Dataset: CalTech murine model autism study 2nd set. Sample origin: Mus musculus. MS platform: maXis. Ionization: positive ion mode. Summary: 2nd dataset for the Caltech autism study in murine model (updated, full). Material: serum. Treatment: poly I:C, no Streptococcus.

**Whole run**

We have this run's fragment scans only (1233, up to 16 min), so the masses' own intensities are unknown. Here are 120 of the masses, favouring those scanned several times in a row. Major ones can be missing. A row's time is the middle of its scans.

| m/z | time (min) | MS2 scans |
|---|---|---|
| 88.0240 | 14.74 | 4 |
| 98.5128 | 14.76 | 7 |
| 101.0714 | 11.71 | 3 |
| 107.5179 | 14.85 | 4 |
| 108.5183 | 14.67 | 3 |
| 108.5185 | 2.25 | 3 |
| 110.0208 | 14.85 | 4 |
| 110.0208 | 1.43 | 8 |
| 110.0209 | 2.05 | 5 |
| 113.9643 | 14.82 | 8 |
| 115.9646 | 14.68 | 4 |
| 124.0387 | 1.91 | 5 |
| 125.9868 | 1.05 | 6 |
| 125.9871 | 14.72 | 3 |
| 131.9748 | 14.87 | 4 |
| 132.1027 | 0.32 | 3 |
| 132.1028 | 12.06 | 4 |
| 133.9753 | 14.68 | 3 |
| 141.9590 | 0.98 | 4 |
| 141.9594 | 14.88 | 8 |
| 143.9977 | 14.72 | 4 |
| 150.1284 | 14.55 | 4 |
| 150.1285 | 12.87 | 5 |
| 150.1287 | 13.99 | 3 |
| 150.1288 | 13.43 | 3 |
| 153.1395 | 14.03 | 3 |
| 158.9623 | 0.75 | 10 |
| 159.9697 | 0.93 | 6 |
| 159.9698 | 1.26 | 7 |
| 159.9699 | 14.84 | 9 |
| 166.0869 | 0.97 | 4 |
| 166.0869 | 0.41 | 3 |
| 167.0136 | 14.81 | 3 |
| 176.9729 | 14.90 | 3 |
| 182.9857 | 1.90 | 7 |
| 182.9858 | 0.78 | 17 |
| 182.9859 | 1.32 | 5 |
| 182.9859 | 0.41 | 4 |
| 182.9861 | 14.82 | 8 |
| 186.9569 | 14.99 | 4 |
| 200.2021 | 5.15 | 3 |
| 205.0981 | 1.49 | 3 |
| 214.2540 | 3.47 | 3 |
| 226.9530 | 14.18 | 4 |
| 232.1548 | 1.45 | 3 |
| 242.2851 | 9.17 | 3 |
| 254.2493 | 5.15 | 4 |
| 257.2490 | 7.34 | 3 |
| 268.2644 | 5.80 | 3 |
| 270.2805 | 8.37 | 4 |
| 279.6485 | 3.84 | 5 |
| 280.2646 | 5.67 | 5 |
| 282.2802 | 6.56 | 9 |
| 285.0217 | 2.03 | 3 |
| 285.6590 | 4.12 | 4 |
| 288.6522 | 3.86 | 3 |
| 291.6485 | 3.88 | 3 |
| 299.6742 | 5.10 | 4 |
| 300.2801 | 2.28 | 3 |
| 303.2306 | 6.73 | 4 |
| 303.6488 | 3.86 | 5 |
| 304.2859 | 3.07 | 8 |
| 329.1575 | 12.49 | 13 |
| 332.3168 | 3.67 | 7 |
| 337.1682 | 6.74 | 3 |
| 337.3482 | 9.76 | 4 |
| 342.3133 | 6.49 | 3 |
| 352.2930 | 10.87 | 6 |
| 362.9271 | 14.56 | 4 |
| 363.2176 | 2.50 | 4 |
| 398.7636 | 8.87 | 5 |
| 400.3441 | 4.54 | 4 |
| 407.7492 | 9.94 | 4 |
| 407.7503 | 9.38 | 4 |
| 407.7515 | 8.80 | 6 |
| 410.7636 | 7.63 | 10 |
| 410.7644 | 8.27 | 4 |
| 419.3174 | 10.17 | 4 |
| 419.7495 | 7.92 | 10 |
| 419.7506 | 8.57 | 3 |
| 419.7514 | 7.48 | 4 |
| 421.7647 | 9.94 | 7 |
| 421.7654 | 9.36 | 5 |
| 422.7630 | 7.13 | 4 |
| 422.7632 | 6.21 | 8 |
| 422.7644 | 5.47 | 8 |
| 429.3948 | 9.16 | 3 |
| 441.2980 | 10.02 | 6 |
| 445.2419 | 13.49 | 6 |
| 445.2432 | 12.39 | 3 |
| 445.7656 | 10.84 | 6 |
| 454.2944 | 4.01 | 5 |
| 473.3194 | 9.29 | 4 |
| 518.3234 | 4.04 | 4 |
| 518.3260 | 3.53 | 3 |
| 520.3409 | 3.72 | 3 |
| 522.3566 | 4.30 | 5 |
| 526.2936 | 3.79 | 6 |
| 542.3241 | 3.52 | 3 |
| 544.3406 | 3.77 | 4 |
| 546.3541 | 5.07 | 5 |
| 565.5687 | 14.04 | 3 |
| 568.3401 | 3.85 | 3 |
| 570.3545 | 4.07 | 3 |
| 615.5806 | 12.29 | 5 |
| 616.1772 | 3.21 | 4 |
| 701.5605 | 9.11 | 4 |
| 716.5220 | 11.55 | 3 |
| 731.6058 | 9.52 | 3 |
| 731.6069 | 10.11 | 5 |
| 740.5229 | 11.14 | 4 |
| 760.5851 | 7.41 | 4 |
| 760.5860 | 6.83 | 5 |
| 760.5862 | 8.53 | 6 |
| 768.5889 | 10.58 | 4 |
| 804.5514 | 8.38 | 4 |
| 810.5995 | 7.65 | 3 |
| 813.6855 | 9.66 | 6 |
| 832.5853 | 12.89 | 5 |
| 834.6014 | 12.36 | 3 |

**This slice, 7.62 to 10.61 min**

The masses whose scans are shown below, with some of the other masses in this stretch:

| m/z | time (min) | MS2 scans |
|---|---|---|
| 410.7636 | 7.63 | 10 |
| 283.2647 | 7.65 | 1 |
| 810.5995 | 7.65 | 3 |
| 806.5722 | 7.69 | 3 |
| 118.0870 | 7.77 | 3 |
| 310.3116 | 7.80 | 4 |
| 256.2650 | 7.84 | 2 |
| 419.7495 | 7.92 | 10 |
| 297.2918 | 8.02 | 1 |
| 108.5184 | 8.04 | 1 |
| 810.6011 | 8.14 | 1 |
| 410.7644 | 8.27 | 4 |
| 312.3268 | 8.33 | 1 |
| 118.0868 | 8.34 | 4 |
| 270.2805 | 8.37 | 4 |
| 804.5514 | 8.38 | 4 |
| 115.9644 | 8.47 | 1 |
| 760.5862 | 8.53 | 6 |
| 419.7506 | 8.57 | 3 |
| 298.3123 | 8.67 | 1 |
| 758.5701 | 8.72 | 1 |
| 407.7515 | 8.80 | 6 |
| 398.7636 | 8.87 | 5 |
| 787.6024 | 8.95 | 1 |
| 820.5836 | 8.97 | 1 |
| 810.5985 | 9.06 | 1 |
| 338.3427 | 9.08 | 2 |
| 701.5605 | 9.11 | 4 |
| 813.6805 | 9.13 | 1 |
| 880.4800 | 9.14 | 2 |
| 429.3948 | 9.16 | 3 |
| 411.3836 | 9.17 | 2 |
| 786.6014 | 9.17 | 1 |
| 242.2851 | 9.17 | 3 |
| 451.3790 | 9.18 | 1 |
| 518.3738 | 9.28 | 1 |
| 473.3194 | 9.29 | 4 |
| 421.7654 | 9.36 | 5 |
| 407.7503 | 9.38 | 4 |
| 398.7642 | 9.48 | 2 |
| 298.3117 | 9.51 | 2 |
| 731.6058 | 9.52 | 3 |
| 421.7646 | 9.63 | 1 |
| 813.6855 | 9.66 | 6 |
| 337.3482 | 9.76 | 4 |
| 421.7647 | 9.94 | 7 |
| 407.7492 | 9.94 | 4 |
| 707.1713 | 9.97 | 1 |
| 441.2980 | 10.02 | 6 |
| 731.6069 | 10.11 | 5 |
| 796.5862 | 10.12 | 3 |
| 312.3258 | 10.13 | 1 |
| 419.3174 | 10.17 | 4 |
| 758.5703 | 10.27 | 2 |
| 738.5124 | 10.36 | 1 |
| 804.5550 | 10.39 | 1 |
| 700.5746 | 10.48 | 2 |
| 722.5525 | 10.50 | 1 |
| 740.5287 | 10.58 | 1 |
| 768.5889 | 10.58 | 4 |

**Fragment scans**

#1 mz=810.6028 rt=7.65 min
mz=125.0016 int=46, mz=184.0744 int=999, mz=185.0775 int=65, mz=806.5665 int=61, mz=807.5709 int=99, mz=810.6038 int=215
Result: Lipid: PC 38:4 (C46H84NO8P, [M+H]+).
Peaks: 810.6038 C46H85NO8P+ precursor | 184.0744 C5H15NO4P+

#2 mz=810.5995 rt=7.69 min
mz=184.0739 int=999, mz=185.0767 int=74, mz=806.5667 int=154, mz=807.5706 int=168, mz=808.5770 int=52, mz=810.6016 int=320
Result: Fragments are those of a phosphatidylcholine. Mass fits PC 38:4, C46H84NO8P, as [M+H]+.
Peaks: 810.6016 C46H85NO8P+ precursor | 184.0739 C5H15NO4P+

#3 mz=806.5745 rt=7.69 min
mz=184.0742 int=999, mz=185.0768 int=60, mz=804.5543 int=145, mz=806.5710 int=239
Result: Ion C46H81NO8P+, likely [M+H]+ of C46H80NO8P; structure open. Estimated probability 0.94. Class: Glycerophospholipids.
Peaks: 806.5710 C46H81NO8P+ precursor | 184.0742 C5H15NO4P+

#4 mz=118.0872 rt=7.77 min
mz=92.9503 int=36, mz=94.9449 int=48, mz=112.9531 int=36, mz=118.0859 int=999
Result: Best ion formula, uncertain: C5H12NO2+. This scan alone may not settle the call.

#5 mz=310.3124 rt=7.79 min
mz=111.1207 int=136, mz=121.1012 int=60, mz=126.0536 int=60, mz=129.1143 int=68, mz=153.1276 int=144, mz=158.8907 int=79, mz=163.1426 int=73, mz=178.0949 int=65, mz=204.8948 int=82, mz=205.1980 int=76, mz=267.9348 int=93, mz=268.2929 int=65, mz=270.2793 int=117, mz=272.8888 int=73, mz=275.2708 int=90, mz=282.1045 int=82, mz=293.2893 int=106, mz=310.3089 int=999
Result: Best ion formula, uncertain: C20H40NO+. This scan alone may not settle the call.

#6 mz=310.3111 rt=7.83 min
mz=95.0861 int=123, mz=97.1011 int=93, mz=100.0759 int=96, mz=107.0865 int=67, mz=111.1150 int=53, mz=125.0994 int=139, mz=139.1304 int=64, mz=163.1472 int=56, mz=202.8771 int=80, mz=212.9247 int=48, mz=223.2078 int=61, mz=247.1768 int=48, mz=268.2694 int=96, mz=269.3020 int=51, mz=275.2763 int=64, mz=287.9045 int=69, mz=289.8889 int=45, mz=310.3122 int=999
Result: Best ion formula, uncertain: C20H40NO+.

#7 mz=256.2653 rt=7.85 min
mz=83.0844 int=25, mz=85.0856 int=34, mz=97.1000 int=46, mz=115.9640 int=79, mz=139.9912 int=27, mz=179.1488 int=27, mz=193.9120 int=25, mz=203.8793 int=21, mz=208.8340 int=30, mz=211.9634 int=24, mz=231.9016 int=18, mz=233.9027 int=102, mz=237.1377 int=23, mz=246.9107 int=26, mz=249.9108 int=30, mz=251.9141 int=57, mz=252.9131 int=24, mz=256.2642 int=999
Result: Best ion formula, uncertain: C16H34NO+. This spectrum alone may not be enough to confirm it.

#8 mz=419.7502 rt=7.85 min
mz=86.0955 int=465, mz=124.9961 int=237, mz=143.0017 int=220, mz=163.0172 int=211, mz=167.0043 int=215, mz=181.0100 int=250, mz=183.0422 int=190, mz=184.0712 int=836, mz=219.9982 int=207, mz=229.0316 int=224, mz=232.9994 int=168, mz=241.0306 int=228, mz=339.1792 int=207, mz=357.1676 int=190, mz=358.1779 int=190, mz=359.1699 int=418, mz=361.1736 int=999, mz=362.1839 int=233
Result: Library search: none. No formula scored well.

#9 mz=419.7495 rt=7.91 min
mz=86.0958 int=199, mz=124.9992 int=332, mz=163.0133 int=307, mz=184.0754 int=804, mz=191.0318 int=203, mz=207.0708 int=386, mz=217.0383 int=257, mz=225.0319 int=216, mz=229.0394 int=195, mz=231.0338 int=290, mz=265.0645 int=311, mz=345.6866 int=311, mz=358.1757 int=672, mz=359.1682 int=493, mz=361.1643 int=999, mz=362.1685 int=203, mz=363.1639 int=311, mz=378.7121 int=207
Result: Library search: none. No formula scored well.

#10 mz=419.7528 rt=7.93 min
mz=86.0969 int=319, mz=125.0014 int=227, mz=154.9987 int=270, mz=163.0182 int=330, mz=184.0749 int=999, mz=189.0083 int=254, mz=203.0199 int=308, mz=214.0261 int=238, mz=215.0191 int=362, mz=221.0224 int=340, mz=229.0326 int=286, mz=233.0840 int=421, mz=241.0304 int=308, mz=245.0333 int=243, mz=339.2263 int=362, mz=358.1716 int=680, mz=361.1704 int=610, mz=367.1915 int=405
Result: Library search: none. No formula scored well.

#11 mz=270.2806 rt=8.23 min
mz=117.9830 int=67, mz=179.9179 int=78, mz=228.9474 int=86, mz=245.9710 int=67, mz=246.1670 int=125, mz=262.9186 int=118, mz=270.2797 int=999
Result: Best ion formula, uncertain: C17H36NO+. This scan alone may not settle the call.

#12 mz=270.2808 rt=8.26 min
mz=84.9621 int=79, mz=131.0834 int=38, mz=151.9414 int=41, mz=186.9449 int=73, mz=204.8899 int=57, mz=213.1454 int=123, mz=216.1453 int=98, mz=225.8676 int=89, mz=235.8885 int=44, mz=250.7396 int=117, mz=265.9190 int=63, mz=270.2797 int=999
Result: Best ion formula, uncertain: C17H36NO+. This scan alone may not settle the call.

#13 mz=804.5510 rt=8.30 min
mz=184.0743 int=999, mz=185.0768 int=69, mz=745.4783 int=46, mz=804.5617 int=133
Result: Probably PC 38:7, C46H78NO8P, as [M+H]+. Estimated probability 0.81.
Peaks: 804.5617 C46H79NO8P+ precursor | 745.4783 C43H70O8P+ loss of C3H9N | 184.0743 C5H15NO4P+

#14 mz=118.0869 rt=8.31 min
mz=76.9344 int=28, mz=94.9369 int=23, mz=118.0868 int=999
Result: Best ion formula, uncertain: C5H12NO2+. This scan alone may not settle the call.

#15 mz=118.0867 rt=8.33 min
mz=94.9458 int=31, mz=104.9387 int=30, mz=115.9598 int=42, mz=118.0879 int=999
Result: Best ion formula, uncertain: C5H12NO2+.

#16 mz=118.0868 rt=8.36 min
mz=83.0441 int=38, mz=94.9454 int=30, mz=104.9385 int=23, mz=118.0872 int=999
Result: Best ion formula, uncertain: C5H12NO2+.

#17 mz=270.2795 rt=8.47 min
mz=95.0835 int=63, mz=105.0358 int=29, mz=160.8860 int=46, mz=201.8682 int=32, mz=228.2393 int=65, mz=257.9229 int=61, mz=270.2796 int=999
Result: Best ion formula, uncertain: C17H36NO+.

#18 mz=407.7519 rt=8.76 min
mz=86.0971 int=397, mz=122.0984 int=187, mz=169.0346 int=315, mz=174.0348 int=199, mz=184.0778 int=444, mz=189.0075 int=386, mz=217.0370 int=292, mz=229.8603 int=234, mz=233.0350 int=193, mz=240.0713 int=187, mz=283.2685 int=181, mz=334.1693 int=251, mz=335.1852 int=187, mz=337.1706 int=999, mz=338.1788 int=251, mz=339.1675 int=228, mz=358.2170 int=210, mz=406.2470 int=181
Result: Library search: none. No formula scored well.

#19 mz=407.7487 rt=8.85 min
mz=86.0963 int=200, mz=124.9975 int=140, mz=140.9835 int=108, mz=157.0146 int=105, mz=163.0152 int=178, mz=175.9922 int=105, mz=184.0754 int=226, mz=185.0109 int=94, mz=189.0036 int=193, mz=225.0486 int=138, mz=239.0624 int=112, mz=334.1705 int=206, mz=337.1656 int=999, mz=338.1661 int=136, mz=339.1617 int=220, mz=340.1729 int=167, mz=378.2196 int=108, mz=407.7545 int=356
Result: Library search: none. No formula scored well.

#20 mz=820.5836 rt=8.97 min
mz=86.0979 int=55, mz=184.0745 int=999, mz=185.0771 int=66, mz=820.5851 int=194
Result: Ion C47H83NO8P+, likely [M+H]+ of C47H82NO8P; structure open. Estimated probability 0.89. Class: Glycerophospholipids.
Peaks: 820.5851 C47H83NO8P+ precursor | 184.0745 C5H15NO4P+

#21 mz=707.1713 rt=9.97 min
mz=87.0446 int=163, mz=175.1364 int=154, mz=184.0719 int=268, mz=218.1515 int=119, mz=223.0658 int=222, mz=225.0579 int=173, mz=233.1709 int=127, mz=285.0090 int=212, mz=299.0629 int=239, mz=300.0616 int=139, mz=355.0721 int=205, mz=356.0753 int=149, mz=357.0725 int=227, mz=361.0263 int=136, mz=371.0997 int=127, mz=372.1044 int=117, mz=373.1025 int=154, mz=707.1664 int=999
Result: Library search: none. No formula scored well.

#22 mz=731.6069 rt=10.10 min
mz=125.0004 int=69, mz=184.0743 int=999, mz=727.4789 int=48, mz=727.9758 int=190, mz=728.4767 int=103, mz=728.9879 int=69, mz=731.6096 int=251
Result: Lipid: SM 36:1;O2 (C41H83N2O6P, [M+H]+). Only the total of carbons and double bonds is known.
Peaks: 731.6096 C41H84N2O6P+ precursor | 184.0743 C5H15NO4P+ | 125.0004 C2H6O4P+

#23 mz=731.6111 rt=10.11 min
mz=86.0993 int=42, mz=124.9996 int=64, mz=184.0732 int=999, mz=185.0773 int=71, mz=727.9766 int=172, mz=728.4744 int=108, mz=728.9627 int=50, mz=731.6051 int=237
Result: Lipid: SM 36:1;O2 (C41H83N2O6P, [M+H]+).
Peaks: 731.6051 C41H84N2O6P+ precursor | 184.0732 C5H15NO4P+

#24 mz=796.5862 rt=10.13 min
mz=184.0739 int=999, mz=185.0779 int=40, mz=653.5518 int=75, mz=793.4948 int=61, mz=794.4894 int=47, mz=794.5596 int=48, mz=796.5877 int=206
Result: Ion formula C45H83NO8P+; adduct and structure open. Estimated probability 1.00.
Peaks: 796.5877 C45H83NO8P+ precursor | 184.0739 C5H15NO4P+

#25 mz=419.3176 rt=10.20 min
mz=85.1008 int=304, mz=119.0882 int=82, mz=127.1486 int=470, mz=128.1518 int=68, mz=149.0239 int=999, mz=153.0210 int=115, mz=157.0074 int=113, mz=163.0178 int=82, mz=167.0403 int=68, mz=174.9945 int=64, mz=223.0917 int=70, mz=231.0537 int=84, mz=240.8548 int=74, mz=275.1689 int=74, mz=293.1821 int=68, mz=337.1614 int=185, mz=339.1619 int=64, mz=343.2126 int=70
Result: Ion formula C26H43O4+; adduct and structure open. Estimated probability 0.96.
Peaks: 149.0239 C8H5O3+ | 127.1486 C9H19+ | 85.1008 C6H13+
Possible structures for C26H42O4 [M+H]+ (probability): Diisononyl phthalate, CC(C)CCCCCCOC(=O)c1ccccc1C(=O)OCCCCCCC(C)C, p=0.15 | bis(2-methyloctan-2-yl) benzene-1,2-dicarboxylate, CCCCCCC(C)(C)OC(=O)c1ccccc1C(=O)OC(C)(C)CCCCCC, p=0.04 | Bis(3,5,5-trimethylhexyl) phthalate, CC(CCOC(=O)c1ccccc1C(=O)OCCC(C)CC(C)(C)C)CC(C)(C)C, p=0.04 | none of these, p=0.77

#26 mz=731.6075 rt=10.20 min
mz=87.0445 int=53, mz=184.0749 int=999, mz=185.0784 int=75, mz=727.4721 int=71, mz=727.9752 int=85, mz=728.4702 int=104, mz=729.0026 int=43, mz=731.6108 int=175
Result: [M+H]+ of SM 36:1;O2, C41H83N2O6P (rule-based lipid annotation). Only the total of carbons and double bonds is known.
Peaks: 731.6108 C41H84N2O6P+ precursor | 87.0445 C4H7O2+

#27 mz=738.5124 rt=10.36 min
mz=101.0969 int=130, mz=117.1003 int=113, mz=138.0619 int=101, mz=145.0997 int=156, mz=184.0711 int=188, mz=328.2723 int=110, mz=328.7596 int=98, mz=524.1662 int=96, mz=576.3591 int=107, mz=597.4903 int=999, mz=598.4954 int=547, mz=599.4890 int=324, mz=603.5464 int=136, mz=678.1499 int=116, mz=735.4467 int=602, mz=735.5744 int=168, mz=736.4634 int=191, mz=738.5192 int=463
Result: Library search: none. No formula scored well. Precursor loses C2H8NO4P to 597.4903.

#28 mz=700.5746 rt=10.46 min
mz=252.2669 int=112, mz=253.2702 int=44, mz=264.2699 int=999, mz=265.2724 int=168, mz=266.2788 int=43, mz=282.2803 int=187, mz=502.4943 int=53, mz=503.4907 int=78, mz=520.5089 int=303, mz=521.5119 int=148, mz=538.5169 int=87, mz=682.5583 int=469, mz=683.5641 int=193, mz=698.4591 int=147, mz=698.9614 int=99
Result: Lipid: HexCer 18:1;O2/16:0 (C40H77NO8, [M+H]+).
Peaks: 682.5583 C40H76NO7+ loss of H2O | 538.5169 C34H68NO3+ | 520.5089 C34H66NO2+ | 282.2803 C18H36NO+ | 264.2699 C18H34N+

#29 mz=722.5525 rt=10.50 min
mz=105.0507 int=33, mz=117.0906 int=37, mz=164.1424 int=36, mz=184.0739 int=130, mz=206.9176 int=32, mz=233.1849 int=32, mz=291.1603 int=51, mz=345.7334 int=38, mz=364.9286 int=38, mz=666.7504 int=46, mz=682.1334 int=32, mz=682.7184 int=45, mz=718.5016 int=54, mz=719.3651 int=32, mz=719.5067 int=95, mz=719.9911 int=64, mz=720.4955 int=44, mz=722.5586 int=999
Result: Elutes with scan 28, and together they fit one molecule, C40H77NO8, as [M+H]+ there and [M+Na]+ here. Without that clue: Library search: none. No formula scored well.

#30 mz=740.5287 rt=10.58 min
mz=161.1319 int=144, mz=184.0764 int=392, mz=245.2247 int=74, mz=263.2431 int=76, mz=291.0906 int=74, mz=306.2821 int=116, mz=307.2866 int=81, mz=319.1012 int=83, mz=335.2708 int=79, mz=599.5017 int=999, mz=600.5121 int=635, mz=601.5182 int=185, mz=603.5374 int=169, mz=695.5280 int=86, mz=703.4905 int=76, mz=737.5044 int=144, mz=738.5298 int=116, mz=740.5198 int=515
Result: Best ion formula, uncertain: C41H75NO8P+. Estimated probability 0.89.
Peaks: 740.5198 C41H75NO8P+ precursor | 603.5374 C39H71O4+ | 600.5121 C35H71NO4P+ | 599.5017 C39H67O4+ | 335.2708 C18H40O3P+ | 306.2821 C20H36NO+ | 184.0764 C12H10NO+ | 161.1319 C12H17+

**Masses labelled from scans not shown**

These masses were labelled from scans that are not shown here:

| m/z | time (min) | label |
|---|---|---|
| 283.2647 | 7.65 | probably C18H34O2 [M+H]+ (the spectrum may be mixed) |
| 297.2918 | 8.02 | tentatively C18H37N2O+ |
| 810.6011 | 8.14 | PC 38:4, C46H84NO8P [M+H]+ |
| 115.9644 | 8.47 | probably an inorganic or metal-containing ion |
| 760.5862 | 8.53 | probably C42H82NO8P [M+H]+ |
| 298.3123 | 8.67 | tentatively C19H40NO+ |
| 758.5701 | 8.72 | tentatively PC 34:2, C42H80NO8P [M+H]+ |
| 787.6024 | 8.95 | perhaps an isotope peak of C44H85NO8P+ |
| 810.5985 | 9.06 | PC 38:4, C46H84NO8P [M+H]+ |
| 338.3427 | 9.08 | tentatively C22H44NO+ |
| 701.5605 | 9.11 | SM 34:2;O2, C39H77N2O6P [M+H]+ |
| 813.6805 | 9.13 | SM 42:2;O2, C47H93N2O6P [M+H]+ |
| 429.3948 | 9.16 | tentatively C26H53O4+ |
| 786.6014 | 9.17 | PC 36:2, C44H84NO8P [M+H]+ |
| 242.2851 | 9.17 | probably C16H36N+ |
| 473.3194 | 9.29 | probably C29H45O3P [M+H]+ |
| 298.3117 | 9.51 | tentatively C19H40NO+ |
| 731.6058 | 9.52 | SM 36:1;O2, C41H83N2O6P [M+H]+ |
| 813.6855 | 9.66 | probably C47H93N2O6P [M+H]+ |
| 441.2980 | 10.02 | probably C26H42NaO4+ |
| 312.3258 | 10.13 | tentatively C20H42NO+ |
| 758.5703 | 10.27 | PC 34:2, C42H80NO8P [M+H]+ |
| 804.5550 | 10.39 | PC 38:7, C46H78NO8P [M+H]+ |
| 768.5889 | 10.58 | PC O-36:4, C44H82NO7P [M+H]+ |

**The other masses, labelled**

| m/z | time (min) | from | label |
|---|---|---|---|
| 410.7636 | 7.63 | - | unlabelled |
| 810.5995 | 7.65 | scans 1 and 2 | PC 38:4, C46H84NO8P [M+H]+ |
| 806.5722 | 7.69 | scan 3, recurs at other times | probably C46H80NO8P [M+H]+ (perhaps background, or a peak's tail) |
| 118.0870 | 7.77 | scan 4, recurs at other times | tentatively C5H12NO2+ (perhaps background, or a peak's tail) |
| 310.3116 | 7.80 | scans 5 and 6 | tentatively C20H40NO+ |
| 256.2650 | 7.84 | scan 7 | tentatively C16H34NO+ |
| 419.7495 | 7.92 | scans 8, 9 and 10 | unlabelled |
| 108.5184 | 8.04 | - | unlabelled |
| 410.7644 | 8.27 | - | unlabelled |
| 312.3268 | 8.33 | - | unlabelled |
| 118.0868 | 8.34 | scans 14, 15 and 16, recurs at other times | tentatively C5H12NO2+ (perhaps background, or a peak's tail) |
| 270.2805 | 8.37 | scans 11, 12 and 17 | tentatively C17H36NO+ |
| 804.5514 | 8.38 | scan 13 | likely PC 38:7, C46H78NO8P [M+H]+ |
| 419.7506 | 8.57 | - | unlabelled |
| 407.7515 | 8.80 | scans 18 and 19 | unlabelled |
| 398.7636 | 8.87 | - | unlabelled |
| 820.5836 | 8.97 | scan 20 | probably C47H82NO8P [M+H]+ |
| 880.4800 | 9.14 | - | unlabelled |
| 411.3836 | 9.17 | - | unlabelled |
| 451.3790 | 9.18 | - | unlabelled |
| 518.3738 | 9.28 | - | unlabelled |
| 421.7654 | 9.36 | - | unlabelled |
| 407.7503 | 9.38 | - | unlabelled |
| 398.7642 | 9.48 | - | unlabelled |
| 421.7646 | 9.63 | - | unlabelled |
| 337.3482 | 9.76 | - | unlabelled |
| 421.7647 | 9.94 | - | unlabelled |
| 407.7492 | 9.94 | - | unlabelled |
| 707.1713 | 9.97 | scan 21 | unlabelled |
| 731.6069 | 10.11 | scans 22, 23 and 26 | SM 36:1;O2, C41H83N2O6P [M+H]+ |
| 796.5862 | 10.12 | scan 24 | C45H83NO8P+ |
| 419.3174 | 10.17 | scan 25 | C26H43O4+ |
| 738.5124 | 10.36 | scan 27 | unlabelled |
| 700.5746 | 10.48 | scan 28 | HexCer 18:1;O2/16:0, C40H77NO8 [M+H]+ |
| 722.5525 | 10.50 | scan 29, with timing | probably [M+Na]+ of the molecule that gives 700.5746 (HexCer 18:1;O2/16:0) |
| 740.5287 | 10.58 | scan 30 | tentatively C41H75NO8P+ |

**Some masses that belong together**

- At 10.48 min, 2 masses probably come from one molecule, HexCer 18:1;O2/16:0 (C40H77NO8): 700.5746 [M+H]+ and 722.5525 [M+Na]+.